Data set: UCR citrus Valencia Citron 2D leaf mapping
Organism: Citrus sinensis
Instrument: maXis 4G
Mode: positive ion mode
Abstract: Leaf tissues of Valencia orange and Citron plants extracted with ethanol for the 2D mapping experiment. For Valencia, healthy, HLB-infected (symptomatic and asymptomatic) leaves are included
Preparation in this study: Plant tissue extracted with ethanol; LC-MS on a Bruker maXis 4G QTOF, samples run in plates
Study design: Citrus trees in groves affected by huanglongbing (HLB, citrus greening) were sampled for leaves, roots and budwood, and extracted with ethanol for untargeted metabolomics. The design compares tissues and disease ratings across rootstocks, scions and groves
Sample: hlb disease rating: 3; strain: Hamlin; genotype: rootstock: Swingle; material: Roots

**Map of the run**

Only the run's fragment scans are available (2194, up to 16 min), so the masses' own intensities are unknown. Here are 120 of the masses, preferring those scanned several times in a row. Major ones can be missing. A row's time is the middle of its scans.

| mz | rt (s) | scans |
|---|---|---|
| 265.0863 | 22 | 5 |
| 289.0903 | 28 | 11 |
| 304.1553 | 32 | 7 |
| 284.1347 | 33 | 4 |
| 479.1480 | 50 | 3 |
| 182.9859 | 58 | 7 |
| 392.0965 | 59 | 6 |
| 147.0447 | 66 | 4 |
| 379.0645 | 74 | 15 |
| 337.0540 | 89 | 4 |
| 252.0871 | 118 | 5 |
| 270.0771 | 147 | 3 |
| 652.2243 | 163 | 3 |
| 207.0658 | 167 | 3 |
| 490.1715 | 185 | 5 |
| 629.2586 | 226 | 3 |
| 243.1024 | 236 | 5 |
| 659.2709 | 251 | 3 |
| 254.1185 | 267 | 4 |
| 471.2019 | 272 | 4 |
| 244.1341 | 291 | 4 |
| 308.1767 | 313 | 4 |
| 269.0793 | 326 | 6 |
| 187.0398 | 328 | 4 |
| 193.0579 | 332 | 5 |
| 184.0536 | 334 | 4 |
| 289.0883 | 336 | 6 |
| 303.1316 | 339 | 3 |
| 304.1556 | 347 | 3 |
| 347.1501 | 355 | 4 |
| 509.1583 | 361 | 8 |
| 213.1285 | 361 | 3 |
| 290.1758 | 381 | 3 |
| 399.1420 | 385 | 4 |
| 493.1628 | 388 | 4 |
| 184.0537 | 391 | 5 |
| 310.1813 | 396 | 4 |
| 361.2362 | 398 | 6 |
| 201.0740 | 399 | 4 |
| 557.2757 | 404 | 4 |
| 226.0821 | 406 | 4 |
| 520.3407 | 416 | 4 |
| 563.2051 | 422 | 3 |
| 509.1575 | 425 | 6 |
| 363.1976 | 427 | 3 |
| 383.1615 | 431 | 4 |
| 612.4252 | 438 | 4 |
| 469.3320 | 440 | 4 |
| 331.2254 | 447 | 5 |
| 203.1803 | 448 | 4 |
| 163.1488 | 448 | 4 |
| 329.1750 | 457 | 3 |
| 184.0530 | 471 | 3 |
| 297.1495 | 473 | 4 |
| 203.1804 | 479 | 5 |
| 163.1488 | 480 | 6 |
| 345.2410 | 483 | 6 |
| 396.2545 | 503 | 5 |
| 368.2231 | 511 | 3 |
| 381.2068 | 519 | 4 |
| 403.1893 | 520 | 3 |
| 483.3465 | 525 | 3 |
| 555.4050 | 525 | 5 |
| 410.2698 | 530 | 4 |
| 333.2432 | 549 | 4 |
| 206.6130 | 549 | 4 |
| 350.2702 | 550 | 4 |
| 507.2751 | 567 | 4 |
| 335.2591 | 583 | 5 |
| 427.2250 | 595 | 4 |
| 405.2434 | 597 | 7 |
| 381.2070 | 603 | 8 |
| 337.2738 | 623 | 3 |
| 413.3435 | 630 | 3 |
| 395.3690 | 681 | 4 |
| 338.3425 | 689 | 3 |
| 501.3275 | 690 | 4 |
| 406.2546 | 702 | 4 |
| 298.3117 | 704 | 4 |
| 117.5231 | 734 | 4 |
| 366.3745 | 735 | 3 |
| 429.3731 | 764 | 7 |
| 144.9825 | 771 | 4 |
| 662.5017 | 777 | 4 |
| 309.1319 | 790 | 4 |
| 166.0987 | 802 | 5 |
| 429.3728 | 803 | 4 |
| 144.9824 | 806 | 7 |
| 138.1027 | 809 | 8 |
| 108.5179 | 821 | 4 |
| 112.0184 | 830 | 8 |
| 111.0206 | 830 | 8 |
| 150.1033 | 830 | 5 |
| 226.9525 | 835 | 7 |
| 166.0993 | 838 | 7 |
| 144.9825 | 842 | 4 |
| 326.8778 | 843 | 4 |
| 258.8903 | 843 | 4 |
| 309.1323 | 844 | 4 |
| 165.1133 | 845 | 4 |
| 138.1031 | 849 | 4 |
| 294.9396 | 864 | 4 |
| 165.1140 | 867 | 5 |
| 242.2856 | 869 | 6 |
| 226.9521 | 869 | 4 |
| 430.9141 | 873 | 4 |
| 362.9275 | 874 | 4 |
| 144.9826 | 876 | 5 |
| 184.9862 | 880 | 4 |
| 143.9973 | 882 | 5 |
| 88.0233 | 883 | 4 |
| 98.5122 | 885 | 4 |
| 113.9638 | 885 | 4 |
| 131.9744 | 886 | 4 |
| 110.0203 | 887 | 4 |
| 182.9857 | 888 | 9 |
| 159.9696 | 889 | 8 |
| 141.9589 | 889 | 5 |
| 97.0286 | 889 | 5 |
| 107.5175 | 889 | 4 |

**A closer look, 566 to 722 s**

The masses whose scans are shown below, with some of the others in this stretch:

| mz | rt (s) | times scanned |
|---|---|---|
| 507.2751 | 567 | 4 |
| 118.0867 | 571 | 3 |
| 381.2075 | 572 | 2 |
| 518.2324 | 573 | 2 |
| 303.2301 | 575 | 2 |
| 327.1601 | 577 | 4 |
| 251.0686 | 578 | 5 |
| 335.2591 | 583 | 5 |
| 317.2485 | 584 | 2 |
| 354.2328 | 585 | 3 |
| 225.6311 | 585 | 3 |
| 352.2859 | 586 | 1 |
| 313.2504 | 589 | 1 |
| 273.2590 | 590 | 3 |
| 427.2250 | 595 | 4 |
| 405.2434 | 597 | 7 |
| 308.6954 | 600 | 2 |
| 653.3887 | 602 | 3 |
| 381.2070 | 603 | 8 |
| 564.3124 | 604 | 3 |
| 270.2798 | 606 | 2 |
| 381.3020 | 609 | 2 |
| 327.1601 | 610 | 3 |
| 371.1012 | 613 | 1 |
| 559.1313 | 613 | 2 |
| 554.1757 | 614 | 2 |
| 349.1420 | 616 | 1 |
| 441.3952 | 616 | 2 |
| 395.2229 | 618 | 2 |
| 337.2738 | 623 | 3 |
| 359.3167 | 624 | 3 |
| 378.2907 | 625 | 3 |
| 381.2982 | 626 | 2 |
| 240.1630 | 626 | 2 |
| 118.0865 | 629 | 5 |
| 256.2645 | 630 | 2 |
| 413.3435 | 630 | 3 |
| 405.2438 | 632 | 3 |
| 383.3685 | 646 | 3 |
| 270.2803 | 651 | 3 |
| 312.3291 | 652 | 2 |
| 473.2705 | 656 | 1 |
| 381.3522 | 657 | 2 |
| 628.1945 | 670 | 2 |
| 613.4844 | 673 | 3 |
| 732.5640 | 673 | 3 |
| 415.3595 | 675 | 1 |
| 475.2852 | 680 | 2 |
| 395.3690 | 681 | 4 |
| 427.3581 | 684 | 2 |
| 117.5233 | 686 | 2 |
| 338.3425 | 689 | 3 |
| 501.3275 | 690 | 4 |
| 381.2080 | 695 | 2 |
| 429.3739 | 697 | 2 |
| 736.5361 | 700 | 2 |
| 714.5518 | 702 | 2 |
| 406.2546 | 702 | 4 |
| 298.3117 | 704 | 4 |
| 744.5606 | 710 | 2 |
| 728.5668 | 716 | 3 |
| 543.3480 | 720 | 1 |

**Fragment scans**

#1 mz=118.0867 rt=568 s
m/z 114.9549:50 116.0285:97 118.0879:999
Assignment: Best ion formula, uncertain: C5H12NO2+. A better scan would help confirm this.

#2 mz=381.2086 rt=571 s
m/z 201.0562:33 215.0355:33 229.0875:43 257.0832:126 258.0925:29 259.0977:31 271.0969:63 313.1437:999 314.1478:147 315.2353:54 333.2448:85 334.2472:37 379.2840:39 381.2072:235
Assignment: Ion C24H29O4+, likely [M+H]+ of C24H28O4; structure open. Likely class: Coumarins and derivatives.
Ranked candidates for C24H28O4 [M+H]+: Ponfolin, C=CC(C)(C)Oc1c2c(c(C(C)(C)C=C)c3oc(=O)ccc13)OC(C)(C)C=C2: 48% | Clausarin, C=CC(C)(C)c1cc2c(O)c3c(c(C(C)(C)C=C)c2oc1=O)OC(C)(C)C=C3: 6% | something else: 46%
Peak formulas, by exact mass: m/z 229.0875 C14H13O3+ | m/z 257.0832 C15H13O4+ | m/z 271.0969 C16H15O4+ | m/z 313.1437 C19H21O4+ (C5H8 lost) | m/z 381.2072 precursor

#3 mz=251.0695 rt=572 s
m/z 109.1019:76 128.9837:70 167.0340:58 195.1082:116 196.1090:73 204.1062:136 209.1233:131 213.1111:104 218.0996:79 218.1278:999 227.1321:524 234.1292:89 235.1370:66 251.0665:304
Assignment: Best ion formula, uncertain: C14H12NaO3+. Another ion of the same compound would help confirm this. Some main peaks are unassigned, so the spectrum may be mixed.

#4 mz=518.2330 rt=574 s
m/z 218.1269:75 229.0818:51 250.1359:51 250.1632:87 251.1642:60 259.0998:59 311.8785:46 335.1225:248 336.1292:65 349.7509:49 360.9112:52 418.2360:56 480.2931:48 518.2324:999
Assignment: Best ion formula, uncertain: C32H33NNaO4+. Another ion of the same compound would help confirm this.

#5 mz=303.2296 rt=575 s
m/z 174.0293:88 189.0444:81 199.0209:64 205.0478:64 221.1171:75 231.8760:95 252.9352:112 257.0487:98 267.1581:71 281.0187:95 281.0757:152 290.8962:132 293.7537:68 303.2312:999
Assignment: Ion formula C18H32NaO2+; adduct and structure open. Another ion of the same compound would help confirm this.

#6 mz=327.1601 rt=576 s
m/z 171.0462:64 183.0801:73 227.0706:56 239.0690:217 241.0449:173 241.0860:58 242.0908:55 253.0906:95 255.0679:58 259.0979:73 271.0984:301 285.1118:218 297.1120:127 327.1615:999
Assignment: Best ion formula, uncertain: C20H23O4+.
Ranked candidates for C20H22O4 [M+H]+: Dentatin, C=CC(C)(C)c1c2c(c(OC)c3ccc(=O)oc13)C=CC(C)(C)O2: 32% | Dipetalin, COc1c2c(c3ccc(=O)oc3c1CC=C(C)C)OC(C)(C)C=C2: 6% | COc1cc(C=Cc2cc(O)c(CC=C(C)C)c(O)c2)ccc1O: 5% | COc1c2c(c(CC=C(C)C)c3oc(=O)ccc13)OC(C)(C)C=C2: 3% | something else: 54%
Peak formulas, by exact mass: m/z 183.0801 C13H11O+ | m/z 227.0706 C14H11O3+ | m/z 239.0690 C15H11O3+ (C5H12O lost) | m/z 241.0860 C15H13O3+ (C5H10O lost) | m/z 255.0679 C15H11O4+ (C5H12 lost) | m/z 259.0979 C15H15O4+ (C5H8 lost) | m/z 271.0984 C16H15O4+ (C4H8 lost) | m/z 285.1118 C17H17O4+ (C3H6 lost) | m/z 297.1120 C18H17O4+ (C2H6 lost) | m/z 327.1615 precursor

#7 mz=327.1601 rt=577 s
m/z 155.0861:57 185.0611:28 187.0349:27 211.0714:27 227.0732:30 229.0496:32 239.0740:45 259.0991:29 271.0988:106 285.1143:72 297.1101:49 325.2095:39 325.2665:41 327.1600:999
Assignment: Ion C20H23O4+, likely [M+H]+ of C20H22O4; structure open.

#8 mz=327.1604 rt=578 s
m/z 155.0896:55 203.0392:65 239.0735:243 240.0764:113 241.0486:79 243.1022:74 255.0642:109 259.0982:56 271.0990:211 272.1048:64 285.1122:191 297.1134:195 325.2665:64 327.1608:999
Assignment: Ion C20H23O4+, likely [M+H]+ of C20H22O4; structure open.

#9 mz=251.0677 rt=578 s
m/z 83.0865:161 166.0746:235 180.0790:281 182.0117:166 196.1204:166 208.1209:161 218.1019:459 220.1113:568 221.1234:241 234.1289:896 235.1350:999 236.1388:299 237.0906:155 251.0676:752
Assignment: Ion formula C14H12NaO3+; adduct and structure open. Another ion of the same compound would help confirm this.

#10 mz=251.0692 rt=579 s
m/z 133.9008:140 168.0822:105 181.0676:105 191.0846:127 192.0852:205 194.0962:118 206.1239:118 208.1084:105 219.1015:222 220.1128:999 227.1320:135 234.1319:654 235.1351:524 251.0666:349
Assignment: Ion formula C14H12NaO3+; adduct and structure open. Another ion of the same compound would help confirm this. Some main peaks are unassigned, so the spectrum may be mixed.

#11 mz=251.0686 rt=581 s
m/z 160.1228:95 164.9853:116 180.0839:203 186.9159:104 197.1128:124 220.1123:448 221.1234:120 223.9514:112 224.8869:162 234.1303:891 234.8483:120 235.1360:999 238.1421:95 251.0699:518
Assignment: Best ion formula, uncertain: C14H12NaO3+. Another ion of the same compound would help confirm this. Some main peaks are unassigned, so the spectrum may be mixed.

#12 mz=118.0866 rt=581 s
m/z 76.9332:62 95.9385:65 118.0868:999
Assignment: Ion formula C5H12NO2+; adduct and structure open. A better scan would help confirm this.

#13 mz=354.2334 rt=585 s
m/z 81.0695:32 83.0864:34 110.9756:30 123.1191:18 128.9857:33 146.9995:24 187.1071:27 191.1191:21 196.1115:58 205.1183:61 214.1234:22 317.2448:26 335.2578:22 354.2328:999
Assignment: Low-mass fragments fit 83.0864 C6H11+. No formula scored well. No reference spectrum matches.

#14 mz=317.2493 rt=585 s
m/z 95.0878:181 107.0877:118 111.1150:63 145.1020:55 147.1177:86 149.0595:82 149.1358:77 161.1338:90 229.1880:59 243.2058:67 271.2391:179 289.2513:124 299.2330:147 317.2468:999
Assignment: Ion formula C21H33O2+; adduct and structure open. A better scan would help confirm this.

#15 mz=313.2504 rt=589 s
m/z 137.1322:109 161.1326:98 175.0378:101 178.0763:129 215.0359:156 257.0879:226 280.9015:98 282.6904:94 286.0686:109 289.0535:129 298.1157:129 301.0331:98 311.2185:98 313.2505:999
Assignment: Best ion formula, uncertain: C20H34NaO+. Another ion of the same compound would help confirm this.

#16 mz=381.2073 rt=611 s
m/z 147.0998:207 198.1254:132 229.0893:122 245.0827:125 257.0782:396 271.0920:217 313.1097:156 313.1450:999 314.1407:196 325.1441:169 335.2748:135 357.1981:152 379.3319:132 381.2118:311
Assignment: Ion formula C24H29O4+; adduct and structure open. A better scan would help confirm this. Some main peaks are unassigned, so the spectrum may be mixed.

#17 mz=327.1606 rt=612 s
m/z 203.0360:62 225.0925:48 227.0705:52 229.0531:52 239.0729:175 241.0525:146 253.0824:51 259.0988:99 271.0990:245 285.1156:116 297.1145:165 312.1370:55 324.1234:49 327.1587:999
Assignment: Ion C20H23O4+, likely [M+H]+ of C20H22O4; structure open.

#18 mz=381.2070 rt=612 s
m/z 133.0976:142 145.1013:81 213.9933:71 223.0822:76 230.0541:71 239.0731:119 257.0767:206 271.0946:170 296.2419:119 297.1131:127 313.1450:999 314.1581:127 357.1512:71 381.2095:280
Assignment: Ion C24H29O4+, likely [M+H]+ of C24H28O4; structure open. A better scan would help confirm this.
Peak formulas, by exact mass: m/z 145.1013 C11H13+ | m/z 239.0731 C15H11O3+ | m/z 297.1131 C18H17O4+ (C6H12 lost) | m/z 313.1450 C19H21O4+ (C5H8 lost) | m/z 381.2095 precursor

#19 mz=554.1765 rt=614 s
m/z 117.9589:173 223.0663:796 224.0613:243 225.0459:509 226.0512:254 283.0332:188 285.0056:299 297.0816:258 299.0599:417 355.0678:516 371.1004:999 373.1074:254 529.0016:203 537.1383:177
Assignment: Likely siloxane background ion. A better scan would help confirm this.

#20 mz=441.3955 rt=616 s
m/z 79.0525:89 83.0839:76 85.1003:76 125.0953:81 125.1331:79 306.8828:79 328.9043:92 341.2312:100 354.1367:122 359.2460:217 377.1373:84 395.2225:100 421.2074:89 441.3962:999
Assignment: Low-mass fragments fit 125.1331 C9H17+, 85.1003 C6H13+. No formula scored well. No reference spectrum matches.

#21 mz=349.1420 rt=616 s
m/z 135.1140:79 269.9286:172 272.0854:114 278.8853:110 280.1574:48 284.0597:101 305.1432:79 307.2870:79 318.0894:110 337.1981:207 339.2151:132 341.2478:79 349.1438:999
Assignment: Best ion formula, uncertain: C20H22NaO4+. Another ion of the same compound would help confirm this.

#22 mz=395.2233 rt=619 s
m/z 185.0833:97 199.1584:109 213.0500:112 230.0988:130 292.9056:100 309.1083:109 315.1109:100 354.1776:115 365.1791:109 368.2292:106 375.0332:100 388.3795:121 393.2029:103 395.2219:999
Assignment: Best ion formula, uncertain: C25H31O4+. A better scan would help confirm this.

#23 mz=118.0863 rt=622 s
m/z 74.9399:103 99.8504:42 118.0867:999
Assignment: Ion formula C5H12NO2+; adduct and structure open. A better scan would help confirm this.

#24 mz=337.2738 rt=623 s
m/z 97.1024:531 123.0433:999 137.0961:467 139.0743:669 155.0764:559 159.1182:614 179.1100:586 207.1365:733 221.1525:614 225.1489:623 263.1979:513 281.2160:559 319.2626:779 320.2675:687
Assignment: Ion C21H37O3+, likely [M+H]+ of C21H36O3; structure open.
Peak formulas, by exact mass: m/z 97.1024 C7H13+ | m/z 123.0433 C7H7O2+ | m/z 137.0961 C9H13O+ | m/z 139.0743 C8H11O2+ | m/z 159.1182 C12H15+ | m/z 221.1525 C14H21O2+ | m/z 225.1489 C13H21O3+ | m/z 319.2626 C21H35O2+ (H2O lost)

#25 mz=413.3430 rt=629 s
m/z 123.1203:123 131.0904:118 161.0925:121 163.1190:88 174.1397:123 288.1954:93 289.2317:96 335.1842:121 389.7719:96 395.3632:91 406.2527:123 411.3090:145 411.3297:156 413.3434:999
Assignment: Best ion formula, uncertain: C28H45O2+. A better scan would help confirm this.

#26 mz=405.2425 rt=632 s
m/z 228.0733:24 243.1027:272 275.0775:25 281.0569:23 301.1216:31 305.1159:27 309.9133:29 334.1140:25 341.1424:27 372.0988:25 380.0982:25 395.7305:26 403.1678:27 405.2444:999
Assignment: Candidate ion formulas, none certain: C27H33O3+ 0.12. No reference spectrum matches.

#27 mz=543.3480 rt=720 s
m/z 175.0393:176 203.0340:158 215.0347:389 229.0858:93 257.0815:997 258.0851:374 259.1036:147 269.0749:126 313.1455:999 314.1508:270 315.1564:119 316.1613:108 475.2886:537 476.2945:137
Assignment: Losses from the precursor: C5H8 to 475.2886. No formula scored well. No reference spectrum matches.

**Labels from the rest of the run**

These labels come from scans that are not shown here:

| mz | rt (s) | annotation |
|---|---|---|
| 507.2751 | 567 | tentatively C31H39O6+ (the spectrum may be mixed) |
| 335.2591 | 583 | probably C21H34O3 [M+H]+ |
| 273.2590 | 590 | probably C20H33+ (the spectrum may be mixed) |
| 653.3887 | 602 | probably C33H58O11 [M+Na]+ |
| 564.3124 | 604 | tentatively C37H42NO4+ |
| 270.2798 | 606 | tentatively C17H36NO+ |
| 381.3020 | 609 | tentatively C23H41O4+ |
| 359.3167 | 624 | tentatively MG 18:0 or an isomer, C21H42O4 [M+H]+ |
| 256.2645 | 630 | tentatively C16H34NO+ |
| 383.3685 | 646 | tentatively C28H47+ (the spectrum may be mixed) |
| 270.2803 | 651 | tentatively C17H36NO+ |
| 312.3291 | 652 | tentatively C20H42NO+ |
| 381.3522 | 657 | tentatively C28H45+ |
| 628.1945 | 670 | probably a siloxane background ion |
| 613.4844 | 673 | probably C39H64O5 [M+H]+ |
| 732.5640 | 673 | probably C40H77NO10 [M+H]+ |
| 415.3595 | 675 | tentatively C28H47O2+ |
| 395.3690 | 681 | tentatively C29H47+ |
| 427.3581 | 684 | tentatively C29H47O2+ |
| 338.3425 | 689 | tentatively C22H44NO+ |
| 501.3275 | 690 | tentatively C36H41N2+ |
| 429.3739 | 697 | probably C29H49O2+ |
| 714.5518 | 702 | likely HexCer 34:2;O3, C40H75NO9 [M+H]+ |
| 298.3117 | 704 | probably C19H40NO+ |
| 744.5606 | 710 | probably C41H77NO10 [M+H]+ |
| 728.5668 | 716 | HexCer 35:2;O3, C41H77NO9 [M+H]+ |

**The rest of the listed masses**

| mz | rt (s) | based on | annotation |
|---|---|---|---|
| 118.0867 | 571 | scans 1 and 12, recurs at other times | tentatively C5H12NO2+ (perhaps background, or a peak's tail) |
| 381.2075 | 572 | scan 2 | probably C24H28O4 [M+H]+ |
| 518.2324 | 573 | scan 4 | tentatively C32H33NNaO4+ |
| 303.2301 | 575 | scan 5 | probably C18H32NaO2+ |
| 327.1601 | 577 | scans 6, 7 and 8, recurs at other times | probably C20H22O4 [M+H]+ (perhaps background, or a peak's tail) |
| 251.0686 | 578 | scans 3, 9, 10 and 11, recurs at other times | tentatively C14H12NaO3+ (the spectrum may be mixed) (perhaps background, or a peak's tail) |
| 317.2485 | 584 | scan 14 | probably C21H33O2+ |
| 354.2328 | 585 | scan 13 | unknown |
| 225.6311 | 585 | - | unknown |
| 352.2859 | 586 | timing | probably [M+NH4]+ of the molecule that gives 335.2591 (C21H34O3) |
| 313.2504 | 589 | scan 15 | tentatively C20H34NaO+ |
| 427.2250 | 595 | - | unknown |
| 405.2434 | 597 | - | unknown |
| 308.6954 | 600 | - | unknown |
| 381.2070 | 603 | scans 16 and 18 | probably C24H28O4 [M+H]+ |
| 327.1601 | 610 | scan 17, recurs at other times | probably C20H22O4 [M+H]+ (perhaps background, or a peak's tail) |
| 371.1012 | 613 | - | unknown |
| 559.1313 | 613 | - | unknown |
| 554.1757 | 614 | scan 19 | probably a siloxane background ion |
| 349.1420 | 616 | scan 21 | tentatively C20H22NaO4+ |
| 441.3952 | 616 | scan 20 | unknown |
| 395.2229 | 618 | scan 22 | tentatively C25H31O4+ |
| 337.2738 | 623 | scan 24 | probably C21H36O3 [M+H]+ |
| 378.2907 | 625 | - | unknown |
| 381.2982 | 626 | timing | probably [M+Na]+ of the molecule that gives 359.3167 (tentatively MG 18:0 or an isomer) |
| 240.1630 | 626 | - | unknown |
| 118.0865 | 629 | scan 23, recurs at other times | probably C5H12NO2+ (perhaps background, or a peak's tail) |
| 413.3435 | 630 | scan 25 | tentatively C28H45O2+ |
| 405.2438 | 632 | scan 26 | unknown |
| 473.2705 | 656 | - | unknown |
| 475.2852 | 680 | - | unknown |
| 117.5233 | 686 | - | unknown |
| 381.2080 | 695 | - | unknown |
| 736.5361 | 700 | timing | probably [M+Na]+ of the molecule that gives 714.5518 (likely HexCer 34:2;O3) |
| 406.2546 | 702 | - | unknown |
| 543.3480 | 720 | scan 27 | unknown |

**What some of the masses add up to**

- At 583 s, 2 masses probably come from one molecule, C21H34O3: 335.2591 [M+H]+ and 352.2859 [M+NH4]+.
- At 624 s, 2 masses probably come from one molecule, tentatively MG 18:0 or an isomer (C21H42O4): 359.3167 [M+H]+ and 381.2982 [M+Na]+.
- At 702 s, 2 masses probably come from one molecule, likely HexCer 34:2;O3 (C40H75NO9): 714.5518 [M+H]+ and 736.5361 [M+Na]+.